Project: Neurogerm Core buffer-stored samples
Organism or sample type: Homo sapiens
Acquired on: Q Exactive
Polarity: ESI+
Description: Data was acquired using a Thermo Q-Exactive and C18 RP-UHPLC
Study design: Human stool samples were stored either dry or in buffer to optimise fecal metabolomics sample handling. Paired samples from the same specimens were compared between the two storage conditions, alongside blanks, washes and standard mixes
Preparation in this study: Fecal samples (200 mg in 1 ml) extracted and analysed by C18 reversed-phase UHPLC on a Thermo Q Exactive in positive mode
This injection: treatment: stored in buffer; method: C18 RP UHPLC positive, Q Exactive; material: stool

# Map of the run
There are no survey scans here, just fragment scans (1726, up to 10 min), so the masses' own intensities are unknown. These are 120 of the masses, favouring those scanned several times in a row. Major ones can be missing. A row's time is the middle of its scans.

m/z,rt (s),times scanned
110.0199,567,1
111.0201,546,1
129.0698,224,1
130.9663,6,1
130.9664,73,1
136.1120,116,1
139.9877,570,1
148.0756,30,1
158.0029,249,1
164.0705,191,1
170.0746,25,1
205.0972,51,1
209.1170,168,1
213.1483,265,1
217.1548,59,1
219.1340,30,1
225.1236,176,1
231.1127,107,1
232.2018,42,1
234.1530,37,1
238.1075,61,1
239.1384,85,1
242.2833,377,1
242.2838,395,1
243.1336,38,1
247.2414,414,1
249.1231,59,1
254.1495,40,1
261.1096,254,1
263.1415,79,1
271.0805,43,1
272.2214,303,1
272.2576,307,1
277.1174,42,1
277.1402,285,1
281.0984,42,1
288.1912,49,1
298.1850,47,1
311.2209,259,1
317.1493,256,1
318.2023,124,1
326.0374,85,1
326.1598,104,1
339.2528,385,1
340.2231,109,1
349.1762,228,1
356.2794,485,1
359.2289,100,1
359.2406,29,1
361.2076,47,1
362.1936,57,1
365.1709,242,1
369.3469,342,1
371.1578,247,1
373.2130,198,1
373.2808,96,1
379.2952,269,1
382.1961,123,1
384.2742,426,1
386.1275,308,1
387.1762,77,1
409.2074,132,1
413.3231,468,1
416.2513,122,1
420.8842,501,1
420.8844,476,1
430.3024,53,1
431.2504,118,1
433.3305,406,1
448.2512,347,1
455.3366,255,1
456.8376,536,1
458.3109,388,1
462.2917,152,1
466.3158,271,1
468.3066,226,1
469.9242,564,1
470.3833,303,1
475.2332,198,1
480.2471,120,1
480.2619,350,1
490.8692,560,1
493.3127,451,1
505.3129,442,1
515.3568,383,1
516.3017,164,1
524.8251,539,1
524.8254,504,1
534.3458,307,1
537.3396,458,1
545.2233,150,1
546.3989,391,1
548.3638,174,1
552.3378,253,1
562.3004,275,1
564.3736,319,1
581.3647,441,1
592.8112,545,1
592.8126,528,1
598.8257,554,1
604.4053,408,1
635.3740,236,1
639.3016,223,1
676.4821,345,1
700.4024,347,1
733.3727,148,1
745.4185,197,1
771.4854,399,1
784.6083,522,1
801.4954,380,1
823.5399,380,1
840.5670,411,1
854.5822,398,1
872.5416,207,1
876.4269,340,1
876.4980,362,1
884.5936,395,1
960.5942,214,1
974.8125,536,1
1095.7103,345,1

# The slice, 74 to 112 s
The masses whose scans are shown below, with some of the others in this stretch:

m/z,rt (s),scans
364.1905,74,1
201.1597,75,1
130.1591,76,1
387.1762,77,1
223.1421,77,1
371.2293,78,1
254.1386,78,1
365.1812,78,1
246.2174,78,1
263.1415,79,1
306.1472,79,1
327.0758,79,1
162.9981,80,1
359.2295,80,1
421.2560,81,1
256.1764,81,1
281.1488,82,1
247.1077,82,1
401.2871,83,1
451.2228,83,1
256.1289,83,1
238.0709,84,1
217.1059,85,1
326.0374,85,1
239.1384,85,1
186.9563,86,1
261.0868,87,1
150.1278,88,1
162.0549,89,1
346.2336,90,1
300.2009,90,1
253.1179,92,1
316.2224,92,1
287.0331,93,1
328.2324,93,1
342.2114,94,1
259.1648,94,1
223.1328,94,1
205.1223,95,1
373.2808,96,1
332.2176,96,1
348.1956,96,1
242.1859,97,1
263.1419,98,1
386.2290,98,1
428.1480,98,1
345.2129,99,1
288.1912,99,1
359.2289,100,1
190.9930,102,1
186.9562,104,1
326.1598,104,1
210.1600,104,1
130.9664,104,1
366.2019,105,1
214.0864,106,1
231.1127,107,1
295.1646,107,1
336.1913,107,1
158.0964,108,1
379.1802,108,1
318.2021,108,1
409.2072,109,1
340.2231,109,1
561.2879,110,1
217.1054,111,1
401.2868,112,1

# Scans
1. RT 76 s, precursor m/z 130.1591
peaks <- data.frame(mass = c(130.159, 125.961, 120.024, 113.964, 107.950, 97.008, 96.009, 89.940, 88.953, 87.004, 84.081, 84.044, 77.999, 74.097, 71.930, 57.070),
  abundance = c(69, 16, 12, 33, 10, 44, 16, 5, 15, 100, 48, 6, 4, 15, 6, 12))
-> Ion formula probably C8H20N+. This scan alone may not settle the call. Much of the strong signal is not assigned to this ion.

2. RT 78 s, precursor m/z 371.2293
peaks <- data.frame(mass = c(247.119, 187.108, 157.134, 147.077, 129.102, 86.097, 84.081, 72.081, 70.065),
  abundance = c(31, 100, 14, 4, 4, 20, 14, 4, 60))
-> Likely formula C17H30N4O5 ([M+H]+, ion C17H31N4O5+). Likely class: Polypeptides.
Peaks: 70.065 C4H8N+; 72.081 C4H10N+; 84.081 C5H10N+; 86.097 C5H12N+; 129.102 C6H13N2O+; 147.077 C5H11N2O3+; 157.134 C8H17N2O+; 187.108 C8H15N2O3+ (C9H16N2O2 lost)

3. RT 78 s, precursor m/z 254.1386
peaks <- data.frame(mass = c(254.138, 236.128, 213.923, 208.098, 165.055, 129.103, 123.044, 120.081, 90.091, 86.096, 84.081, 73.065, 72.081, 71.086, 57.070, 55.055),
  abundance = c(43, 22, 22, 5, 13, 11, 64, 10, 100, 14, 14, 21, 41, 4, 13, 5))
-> Likely formula C13H19NO4 ([M+H]+, ion C13H20NO4+).
Peaks: 55.055 C4H7+ (C9H13NO4 lost); 57.070 C4H9+ (C9H11NO4 lost); 71.086 C5H11+ (C8H9NO4 lost); 72.081 C4H10N+ (C9H10O4 lost); 73.065 C4H9O+ (C9H11NO3 lost); 84.081 C5H10N+ (C8H10O4 lost); 86.096 C5H12N+ (C8H8O4 lost); 90.091 C4H12NO+ (C9H8O3 lost); 120.081 C8H10N+ (C5H10O4 lost); 123.044 C7H7O2+ (C6H13NO2 lost); 165.055 C9H9O3+ (C4H11NO lost); 208.098 C11H14NO3+ (C2H6O lost); 236.128 C13H18NO3+ (H2O lost); 254.138 precursor

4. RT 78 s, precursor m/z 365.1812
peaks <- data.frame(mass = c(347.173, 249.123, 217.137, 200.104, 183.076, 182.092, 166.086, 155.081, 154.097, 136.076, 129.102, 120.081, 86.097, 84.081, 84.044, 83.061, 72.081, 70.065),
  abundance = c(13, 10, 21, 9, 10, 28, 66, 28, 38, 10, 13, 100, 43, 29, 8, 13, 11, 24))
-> The ion is C17H25N4O5+. This ion alone may not settle the call.
Peaks: 70.065 C4H8N+; 72.081 C4H10N+; 83.061 C4H7N2+; 84.044 C4H6NO+; 84.081 C5H10N+; 86.097 C5H12N+; 120.081 C8H10N+; 129.102 C6H13N2O+; 136.076 C8H10NO+; 154.097 C7H12N3O+; 155.081 C7H11N2O2+; 166.086 C9H12NO2+ (C8H13N3O3 lost); 182.092 C8H12N3O2+ (C9H13NO3 lost); 183.076 C8H11N2O3+ (C9H14N2O2 lost); 200.104 C8H14N3O3+ (C9H11NO2 lost); 249.123 C13H17N2O3+ (C4H8N2O2 lost)

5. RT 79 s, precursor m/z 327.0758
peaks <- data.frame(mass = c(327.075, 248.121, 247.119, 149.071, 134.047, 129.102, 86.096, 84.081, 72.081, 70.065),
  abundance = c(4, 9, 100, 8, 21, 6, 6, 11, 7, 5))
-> Ion formula probably C12H20KN2O4S+. This ion alone may not settle the call.

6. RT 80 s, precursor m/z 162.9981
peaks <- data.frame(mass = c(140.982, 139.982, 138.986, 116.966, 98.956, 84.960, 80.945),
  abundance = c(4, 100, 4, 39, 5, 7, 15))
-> Reads as inorganic or metal-containing ion.

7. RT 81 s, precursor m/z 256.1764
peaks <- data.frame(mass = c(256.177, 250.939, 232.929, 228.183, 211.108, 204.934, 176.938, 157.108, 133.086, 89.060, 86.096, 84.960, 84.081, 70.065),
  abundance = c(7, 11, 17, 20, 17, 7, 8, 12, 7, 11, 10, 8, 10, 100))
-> Ion formula probably C10H26NO6+. The call may need more than this one scan.
Peaks: 89.060 C4H9O2+; 133.086 C6H13O3+; 256.177 precursor

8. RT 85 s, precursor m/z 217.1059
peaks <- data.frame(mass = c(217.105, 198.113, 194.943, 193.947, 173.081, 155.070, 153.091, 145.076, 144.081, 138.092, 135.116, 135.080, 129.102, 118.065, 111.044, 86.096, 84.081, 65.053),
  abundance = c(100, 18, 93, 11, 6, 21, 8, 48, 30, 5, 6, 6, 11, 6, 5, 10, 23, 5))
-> Fragments with one fitting formula: 173.081 C8H13O4+, 138.092 C8H12NO+, 118.065 C8H8N+, 111.044 C6H7O2+, 86.096 C5H12N+, 84.081 C5H10N+. No formula scored well. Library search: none.

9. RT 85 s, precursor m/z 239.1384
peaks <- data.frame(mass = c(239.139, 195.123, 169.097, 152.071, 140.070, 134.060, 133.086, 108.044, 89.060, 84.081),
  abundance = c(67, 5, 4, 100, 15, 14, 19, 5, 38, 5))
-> Likely formula C12H18N2O3 ([M+H]+, ion C12H19N2O3+). Likely class: Pyridines and derivatives.
Candidates for C12H18N2O3 [M+H]+, with the chance of each: CCCC(=O)NCc1c(CO)cnc(C)c1O (in silico): 7%; Cc1ncc(CO)c(CNC(=O)C(C)C)c1O: 5%; other: 88%
Peaks: 84.081 C5H10N+ (C7H9NO3 lost); 108.044 C6H6NO+ (C6H13NO2 lost); 134.060 C8H8NO+ (C4H11NO2 lost); 140.070 C7H10NO2+ (C5H9NO lost); 152.071 C8H10NO2+ (C4H9NO lost); 169.097 C8H13N2O2+ (C4H6O lost); 239.139 precursor

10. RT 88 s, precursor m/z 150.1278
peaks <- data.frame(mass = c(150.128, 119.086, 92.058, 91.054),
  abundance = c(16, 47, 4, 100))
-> The ion is C10H16N+. Likely class: Benzene and substituted derivatives.
Peaks: 91.054 C7H7+ (C3H9N lost); 119.086 C9H11+ (CH5N lost); 150.128 precursor

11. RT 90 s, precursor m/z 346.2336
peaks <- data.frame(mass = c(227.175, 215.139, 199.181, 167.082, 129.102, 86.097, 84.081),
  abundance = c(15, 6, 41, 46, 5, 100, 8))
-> Likely formula C16H31N3O5 ([M+H]+, ion C16H32N3O5+). Likely class: Polypeptides.
Peaks: 84.081 C5H10N+; 86.097 C5H12N+; 129.102 C6H13N2O+; 167.082 C8H11N2O2+; 199.181 C11H23N2O+ (C5H9NO4 lost); 215.139 C10H19N2O3+ (C6H13NO2 lost); 227.175 C12H23N2O2+ (C4H9NO3 lost)

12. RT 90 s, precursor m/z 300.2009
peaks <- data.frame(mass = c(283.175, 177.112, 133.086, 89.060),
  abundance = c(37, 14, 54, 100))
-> Best structure, with high confidence: Hexaethylene glycol, OCCOCCOCCOCCOCCOCCO (C12H26O7, [M+NH4]+). Likely class: Organooxygen compounds.
Candidates for C12H26O7 [M+NH4]+, with the chance of each: Hexaethylene glycol, OCCOCCOCCOCCOCCOCCO: 94%; other: 6%
Peaks: 89.060 C4H9O2+ (*CCOCCO); 133.086 C6H13O3+ (*CCOCCOCCO); 283.175 C12H27O7+ (NH3 lost)

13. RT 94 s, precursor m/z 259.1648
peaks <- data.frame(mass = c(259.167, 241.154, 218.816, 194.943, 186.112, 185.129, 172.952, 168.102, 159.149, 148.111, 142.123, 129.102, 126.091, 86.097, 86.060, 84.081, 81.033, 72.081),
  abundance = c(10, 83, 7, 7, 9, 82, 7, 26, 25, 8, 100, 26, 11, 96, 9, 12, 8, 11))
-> Likely formula C12H22N2O4 ([M+H]+, ion C12H23N2O4+). Likely class: Carboxylic acids and derivatives.
Candidates for C12H22N2O4 [M+H]+, with the chance of each: CCC(=O)NCCCCCNC(=O)CCC(=O)O (in silico): 22%; other: 78%
Peaks: 72.081 C4H10N+ (C8H13NO4 lost); 81.033 C5H5O+ (C7H18N2O3 lost); 84.081 C5H10N+ (C7H13NO4 lost); 86.060 C4H8NO+ (C8H15NO3 lost); 86.097 C5H12N+ (C7H11NO4 lost); 126.091 C7H12NO+ (C5H11NO3 lost); 129.102 C6H13N2O+ (C6H10O3 lost); 142.123 C8H16NO+ (C4H7NO3 lost); 148.111 C10H14N+; 159.149 C8H19N2O+ (C4H4O3 lost); 168.102 C9H14NO2+ (C3H9NO2 lost); 185.129 C9H17N2O2+ (C3H6O2 lost); 186.112 C9H16NO3+ (C3H7NO lost); 241.154 C12H21N2O3+ (H2O lost); 259.167 precursor

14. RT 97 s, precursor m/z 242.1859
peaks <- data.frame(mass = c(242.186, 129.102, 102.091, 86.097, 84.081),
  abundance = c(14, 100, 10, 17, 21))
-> The ion is C12H24N3O2+. Likely class: Carboxylic acids and derivatives.
Candidates, with the chance of each: isoleucyl-lysine, CCC(C)C(N)C(=O)NC(CCCCN)C(=O)O as [M+H-H2O]+: 8%; 3-(4-aminobutyl)-6-(2-methylpropyl)piperazine-2,5-dione, CC(C)CC1NC(=O)C(CCCCN)NC1=O as [M+H]+: 8%; other: 84%
Peaks: 84.081 C5H10N+ (C7H14N2O2 lost); 86.097 C5H12N+ (C7H12N2O2 lost); 102.091 C5H12NO+ (C7H12N2O lost); 129.102 C6H13N2O+ (C6H11NO lost); 242.186 precursor

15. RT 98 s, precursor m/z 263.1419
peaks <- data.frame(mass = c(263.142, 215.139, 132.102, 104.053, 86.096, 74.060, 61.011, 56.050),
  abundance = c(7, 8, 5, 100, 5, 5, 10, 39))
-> Likely formula C11H22N2O3S ([M+H]+, ion C11H23N2O3S+). Likely class: Carboxylic acids and derivatives.
Candidates for C11H22N2O3S [M+H]+, with the chance of each: methionylisoleucine, CCC(C)C(NC(=O)C(N)CCSC)C(=O)O: 42%; Met-Leu, CSCCC(N)C(=O)NC(CC(C)C)C(=O)O: 17%; other: 41%
Peaks: 56.050 C3H6N+; 61.011 C2H5S+; 74.060 C3H8NO+ (C8H15NO2S lost); 86.096 C5H12N+ (C6H11NO3S lost); 104.053 C4H10NS+ (C7H13NO3 lost); 132.102 C6H14NO2+ (C5H9NOS lost); 215.139 C10H19N2O3+ (CH4S lost); 263.142 precursor

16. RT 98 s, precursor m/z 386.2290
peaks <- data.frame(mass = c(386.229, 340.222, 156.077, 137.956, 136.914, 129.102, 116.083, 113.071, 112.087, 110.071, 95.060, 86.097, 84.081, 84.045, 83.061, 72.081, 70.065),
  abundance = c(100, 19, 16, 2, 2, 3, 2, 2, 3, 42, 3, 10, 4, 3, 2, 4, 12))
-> Ion formula probably C18H32N3O6+. Likely class: Carboxylic acids and derivatives.
Peaks: 70.065 C4H8N+; 72.081 C4H10N+; 83.061 C4H7N2+; 84.045 C4H6NO+; 84.081 C5H10N+; 86.097 C5H12N+; 95.060 C5H7N2+; 110.071 C5H8N3+; 112.087 C5H10N3+; 113.071 C5H9N2O+; 129.102 C6H13N2O+; 156.077 C6H10N3O2+; 340.222 C17H30N3O4+ (CH2O2 lost); 386.229 precursor

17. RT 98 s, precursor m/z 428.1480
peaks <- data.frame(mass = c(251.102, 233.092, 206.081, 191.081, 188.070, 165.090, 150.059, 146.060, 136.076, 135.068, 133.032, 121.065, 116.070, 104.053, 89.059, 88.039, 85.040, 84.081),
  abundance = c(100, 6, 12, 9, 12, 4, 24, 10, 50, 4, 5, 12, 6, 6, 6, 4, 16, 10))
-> [M+H]+ of C18H25N3O7S; probably Asp-Tyr-Met, CSCCC(NC(=O)C(Cc1ccc(O)cc1)NC(=O)C(N)CC(=O)O)C(=O)O or a near isomer.
Peaks: 84.081 C5H10N+; 85.040 C3H5N2O+; 88.039 C3H6NO2+; 89.059 C4H9O2+; 104.053 C4H10NS+; 116.070 C5H10NO2+; 121.065 C8H9O+; 133.032 C5H9O2S+; 136.076 C8H10NO+; 146.060 C9H8NO+; 150.059 C5H12NO2S+; 165.090 C10H13O2+; 188.070 C11H10NO2+; 191.081 C10H11N2O2+; 206.081 C11H12NO3+; 233.092 C12H13N2O3+ (C6H13NO4S lost); 251.102 C12H15N2O4+ (C6H11NO3S lost)

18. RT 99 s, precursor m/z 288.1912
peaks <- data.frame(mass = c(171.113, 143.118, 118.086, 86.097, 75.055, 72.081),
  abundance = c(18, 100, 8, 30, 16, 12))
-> Likely formula C13H25N3O4 ([M+H]+, ion C13H26N3O4+).
Candidates for C13H25N3O4 [M+H]+, with the chance of each: Gly-Ile-Val, CCC(C)C(NC(=O)CN)C(=O)NC(C(=O)O)C(C)C: 23%; Gly-Leu-Val, CC(C)CC(NC(=O)CN)C(=O)NC(C(=O)O)C(C)C: 7%; other: 70%
Peaks: 72.081 C4H10N+; 75.055 C2H7N2O+; 86.097 C5H12N+; 118.086 C5H12NO2+ (C8H14N2O2 lost); 143.118 C7H15N2O+ (C6H11NO3 lost); 171.113 C8H15N2O2+ (C5H11NO2 lost)

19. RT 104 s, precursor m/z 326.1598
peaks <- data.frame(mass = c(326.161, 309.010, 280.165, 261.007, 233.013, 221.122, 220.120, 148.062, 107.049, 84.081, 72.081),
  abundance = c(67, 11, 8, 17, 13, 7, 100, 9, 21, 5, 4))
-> Ion formula probably C17H20N5O2+.
Candidates for C17H19N5O2 [M+H]+, with the chance of each: 4-[[[9-(oxan-2-yl)purin-6-yl]amino]methyl]phenol, Oc1ccc(CNc2ncnc3c2ncn3C2CCCCO2)cc1: 43%; 2-[[[9-(oxan-2-yl)purin-6-yl]amino]methyl]phenol, Oc1ccccc1CNc1ncnc2c1ncn2C1CCCCO1: 3%; other: 54%
Peaks: 72.081 C4H10N+; 84.081 C5H10N+; 107.049 C7H7O+; 148.062 C6H6N5+ (C11H14O2 lost); 220.120 C10H14N5O+ (C7H6O lost); 326.161 precursor

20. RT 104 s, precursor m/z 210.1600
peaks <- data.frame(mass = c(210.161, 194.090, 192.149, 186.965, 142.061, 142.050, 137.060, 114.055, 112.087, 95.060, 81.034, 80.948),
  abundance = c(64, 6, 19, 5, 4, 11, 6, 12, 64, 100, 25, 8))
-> Likely formula C11H19N3O ([M+H]+, ion C11H20N3O+). Likely class: Fatty Acyls.
Peaks: 81.034 C5H5O+ (C6H15N3 lost); 95.060 C5H7N2+ (C6H13NO lost); 112.087 C5H10N3+ (C6H10O lost); 192.149 C11H18N3+ (H2O lost); 210.161 precursor

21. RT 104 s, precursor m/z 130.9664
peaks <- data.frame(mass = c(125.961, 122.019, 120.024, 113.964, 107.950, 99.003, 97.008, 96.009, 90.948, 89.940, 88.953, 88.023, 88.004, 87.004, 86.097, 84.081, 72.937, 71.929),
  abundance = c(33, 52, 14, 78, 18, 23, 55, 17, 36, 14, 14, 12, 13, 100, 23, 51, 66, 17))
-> Reads as iron adduct ion (FeC2H5NO2+).

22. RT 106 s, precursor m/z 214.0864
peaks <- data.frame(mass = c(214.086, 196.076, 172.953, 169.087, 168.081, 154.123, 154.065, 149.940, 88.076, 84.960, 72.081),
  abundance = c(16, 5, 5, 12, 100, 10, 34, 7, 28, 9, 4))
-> The ion is C13H12NO2+.
Peaks: 154.065 C11H8N+ (C2H4O2 lost); 168.081 C12H10N+ (CH2O2 lost); 196.076 C13H10NO+ (H2O lost); 214.086 precursor

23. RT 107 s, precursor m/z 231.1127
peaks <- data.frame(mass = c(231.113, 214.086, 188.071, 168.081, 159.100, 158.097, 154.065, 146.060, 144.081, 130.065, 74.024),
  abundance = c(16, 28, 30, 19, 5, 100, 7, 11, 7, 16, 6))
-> Level 2: Tetrahydroharman-3-carboxylic acid | C13H14N2O2 | [M+H]+ | CC1NC(C(=O)O)Cc2c1[nH]c1ccccc21.
Peaks: 74.024 C2H4NO2+ (C11H11N lost); 130.065 C9H8N+ indolylmethyl (quinolinium); 144.081 C10H10N+ (C3H5NO2 lost); 146.060 C9H8NO+ (C4H7NO lost); 154.065 C11H8N+ (C2H7NO2 lost); 158.097 C11H12N+ (C2H3NO2 lost); 168.081 C12H10N+ (CH5NO2 lost); 188.071 C11H10NO2+ (C2H5N lost); 214.086 C13H12NO2+ (NH3 lost); 231.113 precursor

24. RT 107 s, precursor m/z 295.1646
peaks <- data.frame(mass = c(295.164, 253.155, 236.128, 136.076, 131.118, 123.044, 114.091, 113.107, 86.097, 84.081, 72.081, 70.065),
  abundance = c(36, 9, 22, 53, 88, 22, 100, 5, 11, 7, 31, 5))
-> The ion is C15H23N2O4+. Likely class: Phenols.
Peaks: 70.065 C4H8N+; 72.081 C4H10N+; 84.081 C5H10N+; 86.097 C5H12N+; 113.107 C6H13N2+ (C9H10O4 lost); 114.091 C6H12NO+ (C9H11NO3 lost); 123.044 C7H7O2+ (C8H16N2O2 lost); 131.118 C6H15N2O+ (C9H8O3 lost); 136.076 C8H10NO+ (C7H13NO3 lost); 236.128 C13H18NO3+ (C2H5NO lost); 253.155 C13H21N2O3+ (C2H2O lost); 295.164 precursor

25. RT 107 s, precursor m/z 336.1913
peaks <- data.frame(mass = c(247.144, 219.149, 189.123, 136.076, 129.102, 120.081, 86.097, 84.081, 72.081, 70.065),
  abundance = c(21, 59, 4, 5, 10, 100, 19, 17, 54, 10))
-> Likely formula C17H25N3O4 ([M+H]+, ion C17H26N3O4+).
Candidates for C17H25N3O4 [M+H]+, with the chance of each: Phe-Val-Ala, CC(NC(=O)C(NC(=O)C(N)Cc1ccccc1)C(C)C)C(=O)O: 45%; Phe-Ala-Val, CC(NC(=O)C(N)Cc1ccccc1)C(=O)NC(C(=O)O)C(C)C: 8%; other: 47%
Peaks: 70.065 C4H8N+; 72.081 C4H10N+; 84.081 C5H10N+; 86.097 C5H12N+; 120.081 C8H10N+; 129.102 C6H13N2O+; 136.076 C8H10NO+; 189.123 C8H17N2O3+ (C9H9NO lost); 219.149 C13H19N2O+ (C4H7NO3 lost); 247.144 C14H19N2O2+ (C3H7NO2 lost)

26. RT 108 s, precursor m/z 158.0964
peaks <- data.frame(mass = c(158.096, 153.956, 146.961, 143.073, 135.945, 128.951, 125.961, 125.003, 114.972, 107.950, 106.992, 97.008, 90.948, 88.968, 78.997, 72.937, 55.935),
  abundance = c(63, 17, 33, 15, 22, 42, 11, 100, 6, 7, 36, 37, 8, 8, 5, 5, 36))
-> The ion is C11H12N+. Possibly formed in the source. Much of the strong signal is not assigned to this ion.

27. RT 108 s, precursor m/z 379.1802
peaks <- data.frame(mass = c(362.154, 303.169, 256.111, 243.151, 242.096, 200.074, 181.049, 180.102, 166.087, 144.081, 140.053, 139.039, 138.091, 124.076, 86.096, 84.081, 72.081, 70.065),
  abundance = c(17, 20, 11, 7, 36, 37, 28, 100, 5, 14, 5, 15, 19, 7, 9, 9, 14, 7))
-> Losses from the precursor: NH3 to 362.154. Fragments with one fitting formula: 144.081 C10H10N+, 139.039 C7H7O3+, 138.091 C8H12NO+, 124.076 C7H10NO+, 86.096 C5H12N+, 84.081 C5H10N+, 72.081 C4H10N+, 70.065 C4H8N+. No formula scored well. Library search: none.

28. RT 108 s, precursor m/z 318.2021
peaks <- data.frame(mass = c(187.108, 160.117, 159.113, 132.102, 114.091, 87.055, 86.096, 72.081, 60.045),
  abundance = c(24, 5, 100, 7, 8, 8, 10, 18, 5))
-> Likely formula C14H27N3O5 ([M+H]+, ion C14H28N3O5+).
Candidates for C14H27N3O5 [M+H]+, with the chance of each: Ser-Val-Leu, CC(C)CC(NC(=O)C(NC(=O)C(N)CO)C(C)C)C(=O)O: 15%; Ser-Val-Ile, CCC(C)C(NC(=O)C(NC(=O)C(N)CO)C(C)C)C(=O)O: 12%; other: 73%
Peaks: 60.045 C2H6NO+; 72.081 C4H10N+; 86.096 C5H12N+; 87.055 C3H7N2O+; 114.091 C6H12NO+; 132.102 C6H14NO2+ (C8H14N2O3 lost); 159.113 C7H15N2O2+ (C7H13NO3 lost); 187.108 C8H15N2O3+ (C6H13NO2 lost)

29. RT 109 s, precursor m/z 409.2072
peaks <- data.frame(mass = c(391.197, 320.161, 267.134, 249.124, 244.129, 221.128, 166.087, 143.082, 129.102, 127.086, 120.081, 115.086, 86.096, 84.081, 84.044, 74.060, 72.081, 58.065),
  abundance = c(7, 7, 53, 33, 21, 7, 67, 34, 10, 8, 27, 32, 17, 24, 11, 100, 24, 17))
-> Likely formula C19H28N4O6 ([M+H]+, ion C19H29N4O6+).
Candidates for C19H28N4O6 [M+H]+, with the chance of each: CC(N)C(=O)NC(C)C(=O)NC(C(=O)NC(Cc1ccccc1)C(=O)O)C(C)O (in silico): 22%; other: 78%
Peaks: 58.065 C3H8N+; 72.081 C4H10N+; 74.060 C3H8NO+; 84.044 C4H6NO+; 84.081 C5H10N+; 86.096 C5H12N+; 115.086 C5H11N2O+; 120.081 C8H10N+; 127.086 C6H11N2O+; 129.102 C6H13N2O+; 143.082 C6H11N2O2+; 166.087 C9H12NO2+; 221.128 C12H17N2O2+ (C7H12N2O4 lost); 244.129 C10H18N3O4+ (C9H11NO2 lost); 249.124 C13H17N2O3+ (C6H12N2O3 lost); 267.134 C13H19N2O4+ (C6H10N2O2 lost); 320.161 C16H22N3O4+ (C3H7NO2 lost); 391.197 C19H27N4O5+ (H2O lost)

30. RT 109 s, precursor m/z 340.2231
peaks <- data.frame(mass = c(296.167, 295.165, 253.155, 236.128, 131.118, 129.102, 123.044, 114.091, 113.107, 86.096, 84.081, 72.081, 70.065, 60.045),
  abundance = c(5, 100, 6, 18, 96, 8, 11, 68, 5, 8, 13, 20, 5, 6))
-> Likely formula C17H26N2O4 ([M+NH4]+, ion C17H30N3O4+).
Peaks: 60.045 C2H6NO+; 70.065 C4H8N+; 72.081 C4H10N+; 84.081 C5H10N+; 86.096 C5H12N+; 113.107 C6H13N2+; 114.091 C6H12NO+; 123.044 C7H7O2+; 129.102 C6H13N2O+; 131.118 C6H15N2O+; 236.128 C13H18NO3+ (C4H12N2O lost); 253.155 C13H21N2O3+ (C4H9NO lost); 295.165 C15H23N2O4+ (C2H7N lost)

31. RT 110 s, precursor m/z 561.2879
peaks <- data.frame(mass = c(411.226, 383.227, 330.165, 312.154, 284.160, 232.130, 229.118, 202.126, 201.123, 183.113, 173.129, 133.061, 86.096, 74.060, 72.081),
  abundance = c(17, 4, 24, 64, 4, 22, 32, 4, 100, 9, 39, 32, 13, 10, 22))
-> Ion formula probably C23H41N6O10+.
Peaks: 72.081 C4H10N+; 74.060 C3H8NO+; 86.096 C5H12N+; 133.061 C4H9N2O3+; 173.129 C8H17N2O2+; 183.113 C9H15N2O2+; 201.123 C9H17N2O3+; 229.118 C10H17N2O4+; 232.130 C9H18N3O4+; 284.160 C13H22N3O4+; 312.154 C14H22N3O5+; 383.227 C17H35O9+ (C6H6N6O lost)

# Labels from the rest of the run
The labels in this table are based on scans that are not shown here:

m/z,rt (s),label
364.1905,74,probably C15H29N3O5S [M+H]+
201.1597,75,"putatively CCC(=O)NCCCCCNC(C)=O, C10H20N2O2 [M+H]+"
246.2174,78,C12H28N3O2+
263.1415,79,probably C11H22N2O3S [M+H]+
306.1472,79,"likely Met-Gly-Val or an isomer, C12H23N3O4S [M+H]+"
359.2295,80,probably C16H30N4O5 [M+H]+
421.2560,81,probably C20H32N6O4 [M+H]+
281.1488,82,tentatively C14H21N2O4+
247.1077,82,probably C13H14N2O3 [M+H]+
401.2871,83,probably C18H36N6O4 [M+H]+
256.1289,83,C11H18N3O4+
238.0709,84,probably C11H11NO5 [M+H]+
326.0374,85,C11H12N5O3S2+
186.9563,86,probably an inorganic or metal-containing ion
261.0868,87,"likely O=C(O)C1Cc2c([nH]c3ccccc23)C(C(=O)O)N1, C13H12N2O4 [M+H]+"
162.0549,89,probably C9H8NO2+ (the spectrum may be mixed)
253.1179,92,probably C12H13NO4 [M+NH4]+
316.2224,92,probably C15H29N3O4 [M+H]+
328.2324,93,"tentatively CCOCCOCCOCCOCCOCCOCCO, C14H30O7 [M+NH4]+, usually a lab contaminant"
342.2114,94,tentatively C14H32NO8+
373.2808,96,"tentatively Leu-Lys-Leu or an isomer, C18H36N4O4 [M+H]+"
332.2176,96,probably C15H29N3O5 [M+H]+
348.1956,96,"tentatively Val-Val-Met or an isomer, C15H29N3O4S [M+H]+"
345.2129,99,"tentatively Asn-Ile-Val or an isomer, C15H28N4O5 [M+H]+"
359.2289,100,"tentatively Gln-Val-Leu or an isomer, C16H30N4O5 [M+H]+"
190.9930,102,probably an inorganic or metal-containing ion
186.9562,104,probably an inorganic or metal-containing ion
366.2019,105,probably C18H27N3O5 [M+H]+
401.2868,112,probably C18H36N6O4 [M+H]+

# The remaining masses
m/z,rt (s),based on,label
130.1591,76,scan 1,tentatively C8H20N+ (the spectrum may be mixed)
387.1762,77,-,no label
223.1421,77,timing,probably [M+Na]+ of the molecule that gives 201.1597 (putatively CCC(=O)NCCCCCNC(C)=O)
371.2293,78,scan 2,probably C17H30N4O5 [M+H]+
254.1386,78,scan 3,probably C13H19NO4 [M+H]+
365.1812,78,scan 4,probably C17H25N4O5+
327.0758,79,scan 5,tentatively C12H20KN2O4S+
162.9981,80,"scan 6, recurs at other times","probably an inorganic or metal-containing ion (perhaps background, or a peak's tail)"
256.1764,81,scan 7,tentatively C10H26NO6+
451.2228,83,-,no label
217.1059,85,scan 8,no label
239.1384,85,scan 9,probably C12H18N2O3 [M+H]+
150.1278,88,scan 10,C10H16N+
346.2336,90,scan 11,probably C16H31N3O5 [M+H]+
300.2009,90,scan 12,"Hexaethylene glycol, C12H26O7 [M+NH4]+, usually a lab contaminant"
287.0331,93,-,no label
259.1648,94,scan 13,probably C12H22N2O4 [M+H]+
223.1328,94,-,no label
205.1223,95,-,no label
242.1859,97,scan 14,C12H24N3O2+
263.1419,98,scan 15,probably C11H22N2O3S [M+H]+
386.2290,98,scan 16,tentatively C18H32N3O6+
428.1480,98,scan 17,"likely Asp-Tyr-Met or an isomer, C18H25N3O7S [M+H]+"
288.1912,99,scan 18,probably C13H25N3O4 [M+H]+
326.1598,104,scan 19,tentatively C17H20N5O2+
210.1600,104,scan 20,probably C11H19N3O [M+H]+
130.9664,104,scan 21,probably an iron adduct ion
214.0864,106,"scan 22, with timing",probably [M+H-NH3]+ of the molecule that gives 231.1127 (putatively Tetrahydroharman-3-carboxylic acid)
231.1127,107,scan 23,"putatively Tetrahydroharman-3-carboxylic acid, C13H14N2O2 [M+H]+"
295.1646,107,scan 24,C15H23N2O4+
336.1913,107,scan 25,probably C17H25N3O4 [M+H]+
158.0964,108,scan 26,probably C11H12N+ (the spectrum may be mixed)
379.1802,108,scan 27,no label
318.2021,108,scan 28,probably C14H27N3O5 [M+H]+
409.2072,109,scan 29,probably C19H28N4O6 [M+H]+
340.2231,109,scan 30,probably C17H26N2O4 [M+NH4]+
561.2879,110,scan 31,tentatively C23H41N6O10+
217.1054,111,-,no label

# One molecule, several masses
- At 75 s, 2 masses probably come from one molecule, putatively CCC(=O)NCCCCCNC(C)=O (C10H20N2O2): 201.1597 [M+H]+ and 223.1421 [M+Na]+.
- At 107 s, 2 masses probably come from one molecule, putatively Tetrahydroharman-3-carboxylic acid (C13H14N2O2): 231.1127 [M+H]+ and 214.0864 [M+H-NH3]+.